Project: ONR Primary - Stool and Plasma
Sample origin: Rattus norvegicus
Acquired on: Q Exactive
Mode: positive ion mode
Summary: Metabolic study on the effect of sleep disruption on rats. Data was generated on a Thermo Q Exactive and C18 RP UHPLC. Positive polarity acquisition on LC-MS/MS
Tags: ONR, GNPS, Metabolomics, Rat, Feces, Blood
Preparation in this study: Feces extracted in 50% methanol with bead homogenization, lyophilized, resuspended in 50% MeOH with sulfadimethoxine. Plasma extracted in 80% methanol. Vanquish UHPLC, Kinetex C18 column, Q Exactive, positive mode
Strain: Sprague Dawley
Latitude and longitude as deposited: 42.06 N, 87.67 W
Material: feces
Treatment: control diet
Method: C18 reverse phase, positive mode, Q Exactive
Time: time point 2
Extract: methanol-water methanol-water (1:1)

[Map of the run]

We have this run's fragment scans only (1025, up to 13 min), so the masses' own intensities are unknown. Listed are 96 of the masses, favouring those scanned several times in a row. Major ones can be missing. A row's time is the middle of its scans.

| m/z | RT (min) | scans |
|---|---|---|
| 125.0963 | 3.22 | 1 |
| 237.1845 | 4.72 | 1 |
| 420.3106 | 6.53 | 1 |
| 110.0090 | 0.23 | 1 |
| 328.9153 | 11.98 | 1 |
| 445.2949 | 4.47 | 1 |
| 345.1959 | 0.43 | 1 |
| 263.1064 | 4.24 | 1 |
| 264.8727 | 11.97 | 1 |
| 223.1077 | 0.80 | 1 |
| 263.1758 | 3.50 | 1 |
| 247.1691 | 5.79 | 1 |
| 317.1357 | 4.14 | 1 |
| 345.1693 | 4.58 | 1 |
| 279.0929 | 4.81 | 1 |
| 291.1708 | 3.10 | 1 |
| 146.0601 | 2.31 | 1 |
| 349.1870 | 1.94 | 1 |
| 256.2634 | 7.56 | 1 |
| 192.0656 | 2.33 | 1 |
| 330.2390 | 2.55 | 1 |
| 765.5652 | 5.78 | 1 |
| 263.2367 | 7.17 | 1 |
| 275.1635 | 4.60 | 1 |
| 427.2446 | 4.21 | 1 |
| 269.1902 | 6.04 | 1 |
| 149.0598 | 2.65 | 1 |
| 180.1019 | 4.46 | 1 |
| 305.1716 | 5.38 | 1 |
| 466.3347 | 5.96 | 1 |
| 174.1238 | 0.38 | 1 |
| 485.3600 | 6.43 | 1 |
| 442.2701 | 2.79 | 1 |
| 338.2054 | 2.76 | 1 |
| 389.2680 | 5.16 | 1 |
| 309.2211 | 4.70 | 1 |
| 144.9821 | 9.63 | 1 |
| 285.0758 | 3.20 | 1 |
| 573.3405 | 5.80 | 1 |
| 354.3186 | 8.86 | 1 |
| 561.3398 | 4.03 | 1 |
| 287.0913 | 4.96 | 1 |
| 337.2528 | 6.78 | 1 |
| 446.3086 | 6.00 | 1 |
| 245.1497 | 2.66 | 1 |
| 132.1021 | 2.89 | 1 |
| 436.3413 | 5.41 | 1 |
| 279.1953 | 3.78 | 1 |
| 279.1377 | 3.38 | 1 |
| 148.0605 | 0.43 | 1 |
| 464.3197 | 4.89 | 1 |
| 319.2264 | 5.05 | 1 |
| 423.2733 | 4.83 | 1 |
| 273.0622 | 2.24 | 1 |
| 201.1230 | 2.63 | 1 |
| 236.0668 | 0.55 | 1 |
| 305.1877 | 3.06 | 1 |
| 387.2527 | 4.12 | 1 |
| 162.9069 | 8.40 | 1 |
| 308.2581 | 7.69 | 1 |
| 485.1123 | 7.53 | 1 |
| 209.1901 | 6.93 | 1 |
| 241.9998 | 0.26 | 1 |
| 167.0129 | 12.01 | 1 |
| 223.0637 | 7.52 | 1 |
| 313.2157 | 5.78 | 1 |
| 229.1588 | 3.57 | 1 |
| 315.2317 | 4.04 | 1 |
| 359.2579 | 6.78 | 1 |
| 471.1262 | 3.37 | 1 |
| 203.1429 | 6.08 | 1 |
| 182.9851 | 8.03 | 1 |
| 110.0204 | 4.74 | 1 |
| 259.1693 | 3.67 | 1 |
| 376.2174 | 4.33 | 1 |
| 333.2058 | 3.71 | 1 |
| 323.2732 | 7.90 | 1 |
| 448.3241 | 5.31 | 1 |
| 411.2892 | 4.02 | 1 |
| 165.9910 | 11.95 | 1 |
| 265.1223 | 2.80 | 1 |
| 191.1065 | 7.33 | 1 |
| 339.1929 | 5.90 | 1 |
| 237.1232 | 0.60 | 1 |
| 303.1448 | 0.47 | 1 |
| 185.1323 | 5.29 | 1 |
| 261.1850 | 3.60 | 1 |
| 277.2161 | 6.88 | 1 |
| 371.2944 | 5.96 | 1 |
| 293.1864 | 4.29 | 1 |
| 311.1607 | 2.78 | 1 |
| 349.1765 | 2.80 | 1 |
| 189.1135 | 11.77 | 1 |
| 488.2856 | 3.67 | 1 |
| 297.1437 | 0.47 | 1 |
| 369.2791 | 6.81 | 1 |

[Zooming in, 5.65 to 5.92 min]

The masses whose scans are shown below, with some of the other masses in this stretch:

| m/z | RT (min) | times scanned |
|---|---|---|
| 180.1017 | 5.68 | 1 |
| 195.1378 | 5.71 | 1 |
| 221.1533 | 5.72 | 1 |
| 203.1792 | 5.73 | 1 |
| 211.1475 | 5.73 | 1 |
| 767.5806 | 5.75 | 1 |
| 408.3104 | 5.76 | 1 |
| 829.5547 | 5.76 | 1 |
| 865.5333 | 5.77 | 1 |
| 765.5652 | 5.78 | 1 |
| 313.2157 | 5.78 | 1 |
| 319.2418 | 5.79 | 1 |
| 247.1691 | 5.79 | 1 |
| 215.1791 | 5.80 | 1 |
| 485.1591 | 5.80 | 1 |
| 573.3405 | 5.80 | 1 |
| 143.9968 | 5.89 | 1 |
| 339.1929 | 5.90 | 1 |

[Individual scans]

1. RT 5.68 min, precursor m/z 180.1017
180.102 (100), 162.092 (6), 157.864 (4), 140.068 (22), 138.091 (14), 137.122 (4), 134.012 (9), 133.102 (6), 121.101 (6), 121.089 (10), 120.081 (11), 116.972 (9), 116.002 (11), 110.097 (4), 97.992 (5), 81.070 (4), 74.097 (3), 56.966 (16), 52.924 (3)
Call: Ion formula C10H14NO2+; adduct and structure open.

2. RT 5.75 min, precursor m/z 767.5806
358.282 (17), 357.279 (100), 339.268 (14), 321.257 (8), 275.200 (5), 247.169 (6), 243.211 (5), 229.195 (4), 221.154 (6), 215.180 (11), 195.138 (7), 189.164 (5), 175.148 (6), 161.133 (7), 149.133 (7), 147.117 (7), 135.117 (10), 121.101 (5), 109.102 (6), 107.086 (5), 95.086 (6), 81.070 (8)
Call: Tentatively CC(CCC(=O)OC1CCC2(C)C(CCC3C2CC(O)C2(C)C(C(C)CCC(=O)O)CCC32)C1)C1CCC2C3CCC4CC(O)CCC4(C)C3CC(O)C12C or a related isomer (C48H78O7, [M+H]+). Estimated probability 0.51.
Peak assignments: 357.279 C24H37O2+; 339.268 C24H35O+; 321.257 C24H33+; 247.169 C16H23O2+; 243.211 C18H27+; 229.195 C17H25+; 221.154 C14H21O2+; 215.180 C16H23+; 195.138 C12H19O2+; 189.164 C14H21+; 175.148 C13H19+; 161.133 C12H17+; 149.133 C11H17+; 147.117 C11H15+; 135.117 C10H15+; 121.101 C9H13+; 109.102 C8H13+; 107.086 C8H11+; 95.086 C7H11+; 81.070 C6H9+

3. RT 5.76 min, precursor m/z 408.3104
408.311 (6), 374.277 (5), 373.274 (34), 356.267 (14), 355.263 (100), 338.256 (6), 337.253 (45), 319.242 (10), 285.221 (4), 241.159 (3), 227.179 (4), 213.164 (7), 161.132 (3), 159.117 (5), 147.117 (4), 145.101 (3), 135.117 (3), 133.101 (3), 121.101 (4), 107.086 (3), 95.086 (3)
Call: Tentatively 7alpha-hydroxy-3-oxo-5beta-cholan-24-oate, CC(CCC(=O)O)C1CCC2C3C(O)CC4CC(=O)CCC4(C)C3CCC12C or a related isomer (C24H38O4, [M+NH4]+). Estimated probability 0.68.
Peak assignments: 408.311 C24H42NO4+ (precursor); 373.274 C24H37O3+ (H2O + NH3 lost); 355.263 C24H35O2+ (2 H2O + NH3 lost); 337.253 C24H33O+; 319.242 C24H31+; 213.164 C16H21+; 159.117 C12H15+

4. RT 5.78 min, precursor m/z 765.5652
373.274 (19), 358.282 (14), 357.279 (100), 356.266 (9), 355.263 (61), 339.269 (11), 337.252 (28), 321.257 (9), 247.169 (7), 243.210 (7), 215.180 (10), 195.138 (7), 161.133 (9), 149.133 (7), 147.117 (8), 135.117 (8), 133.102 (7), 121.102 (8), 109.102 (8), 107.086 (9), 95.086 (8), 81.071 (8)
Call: Tentatively CC(CCC(=O)OC1CCC2(C)C(C1)CC(O)C1C2CCC2(C)C(C(C)CCC(=O)O)CCC12)C1CCC2C3C(=O)CC4CC(O)CCC4(C)C3CCC12C or a related isomer (C48H76O7, [M+H]+). A better scan would help confirm this. Estimated probability 0.51.
Possible structures (probability): CC(CCC(=O)OC1CCC2(C)C(C1)CC(O)C1C2CCC2(C)C(C(C)CCC(=O)O)CCC12)C1CCC2C3C(=O)CC4CC(O)CCC4(C)C3CCC12C as [M+H]+ (22%); CC(CCC(=O)O)C1CCC2C3C(O)CC4CC(OC(=O)CCC(C)C5CCC6C7C(O)CC8CC(O)CCC8(C)C7CC(O)C56C)CCC4(C)C3CCC12C as [M+H-H2O]+ (7%); CC(CCC(=O)OC1CCC2(C)C(CCC3C2CC(O)C2(C)C(C(C)CCC(=O)O)CCC32)C1)C1CCC2C3CCC4CC(O)CCC4(C)C3CC(=O)C12C as [M+H]+ (4%); something else (67%)
Peak assignments: 373.274 C24H37O3+; 357.279 C24H37O2+; 355.263 C24H35O2+; 339.269 C24H35O+; 337.252 C24H33O+; 247.169 C16H23O2+; 243.210 C18H27+; 215.180 C16H23+; 195.138 C12H19O2+; 161.133 C12H17+; 149.133 C11H17+; 147.117 C11H15+; 135.117 C10H15+; 133.102 C10H13+; 121.102 C9H13+; 109.102 C8H13+; 107.086 C8H11+; 95.086 C7H11+; 81.071 C6H9+

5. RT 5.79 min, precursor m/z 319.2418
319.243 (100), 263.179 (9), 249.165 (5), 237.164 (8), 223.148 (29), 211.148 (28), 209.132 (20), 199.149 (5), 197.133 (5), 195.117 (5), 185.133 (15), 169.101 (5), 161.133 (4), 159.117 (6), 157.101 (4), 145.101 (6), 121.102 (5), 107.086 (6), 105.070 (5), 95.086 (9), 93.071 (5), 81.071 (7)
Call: Tentative composition C24H31+. Estimated probability 0.72.
Peak assignments: 319.243 C24H31+ (precursor); 249.165 C19H21+ (C5H10 lost); 237.164 C18H21+ (C6H10 lost); 223.148 C17H19+ (C7H12 lost); 211.148 C16H19+; 209.132 C16H17+; 199.149 C15H19+; 197.133 C15H17+; 195.117 C15H15+; 185.133 C14H17+; 169.101 C13H13+; 161.133 C12H17+; 159.117 C12H15+; 157.101 C12H13+; 145.101 C11H13+; 121.102 C9H13+; 107.086 C8H11+; 105.070 C8H9+; 95.086 C7H11+; 93.071 C7H9+; 81.071 C6H9+

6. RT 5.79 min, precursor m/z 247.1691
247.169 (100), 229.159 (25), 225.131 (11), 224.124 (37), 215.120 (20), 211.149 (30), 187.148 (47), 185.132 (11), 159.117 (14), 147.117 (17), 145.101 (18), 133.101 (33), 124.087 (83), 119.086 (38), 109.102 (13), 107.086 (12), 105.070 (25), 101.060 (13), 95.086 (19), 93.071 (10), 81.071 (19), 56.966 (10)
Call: Ion formula C16H23O2+; adduct and structure open. Possibly formed in the source. Estimated probability 1.00.
Peak assignments: 247.169 C16H23O2+ (precursor); 229.159 C16H21O+ (H2O lost); 211.149 C16H19+ (2 H2O lost); 187.148 C14H19+ (C2H4O2 lost); 185.132 C14H17+ (C2H6O2 lost); 159.117 C12H15+ (C4H8O2 lost); 147.117 C11H15+; 145.101 C11H13+; 133.101 C10H13+; 119.086 C9H11+; 109.102 C8H13+; 107.086 C8H11+; 105.070 C8H9+; 101.060 C5H9O2+; 95.086 C7H11+; 93.071 C7H9+; 81.071 C6H9+

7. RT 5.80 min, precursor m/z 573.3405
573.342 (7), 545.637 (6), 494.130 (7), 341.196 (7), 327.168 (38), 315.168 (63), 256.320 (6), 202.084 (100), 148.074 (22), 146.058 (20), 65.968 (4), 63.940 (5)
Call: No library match. Ranked ion formulas (unconfirmed): C32H46N4NaO4+, score 0.09.

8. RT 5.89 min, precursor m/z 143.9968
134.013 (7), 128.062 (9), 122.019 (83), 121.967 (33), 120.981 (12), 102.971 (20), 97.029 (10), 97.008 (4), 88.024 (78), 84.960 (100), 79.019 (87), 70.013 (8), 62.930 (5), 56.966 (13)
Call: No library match. No formula scored well. Fragments with one fitting formula: 97.029 C5H5O2+, 79.019 C5H3O+.

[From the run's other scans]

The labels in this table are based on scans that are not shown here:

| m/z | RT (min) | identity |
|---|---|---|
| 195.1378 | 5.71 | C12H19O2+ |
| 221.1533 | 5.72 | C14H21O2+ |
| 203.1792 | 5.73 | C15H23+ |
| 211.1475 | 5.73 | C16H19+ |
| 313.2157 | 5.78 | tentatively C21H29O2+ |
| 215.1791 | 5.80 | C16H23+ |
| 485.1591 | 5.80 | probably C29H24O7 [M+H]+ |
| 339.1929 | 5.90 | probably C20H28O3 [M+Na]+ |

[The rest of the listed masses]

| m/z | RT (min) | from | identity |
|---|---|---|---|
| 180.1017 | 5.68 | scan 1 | probably C10H14NO2+ |
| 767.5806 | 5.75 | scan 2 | tentatively CC(CCC(=O)OC1CCC2(C)C(CCC3C2CC(O)C2(C)C(C(C)CCC(=O)O)CCC32)C1)C1CCC2C3CCC4CC(O)CCC4(C)C3CC(O)C12C or an isomer, C48H78O7 [M+H]+ |
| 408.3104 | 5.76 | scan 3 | tentatively 7alpha-hydroxy-3-oxo-5beta-cholan-24-oate or an isomer, C24H38O4 [M+NH4]+ |
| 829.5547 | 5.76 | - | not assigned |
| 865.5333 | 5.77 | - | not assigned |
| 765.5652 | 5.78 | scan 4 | tentatively CC(CCC(=O)OC1CCC2(C)C(C1)CC(O)C1C2CCC2(C)C(C(C)CCC(=O)O)CCC12)C1CCC2C3C(=O)CC4CC(O)CCC4(C)C3CCC12C or an isomer, C48H76O7 [M+H]+ |
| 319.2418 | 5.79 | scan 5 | tentatively C24H31+ |
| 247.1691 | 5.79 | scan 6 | C16H23O2+ |
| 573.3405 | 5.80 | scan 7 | not assigned |
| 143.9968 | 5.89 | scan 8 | not assigned |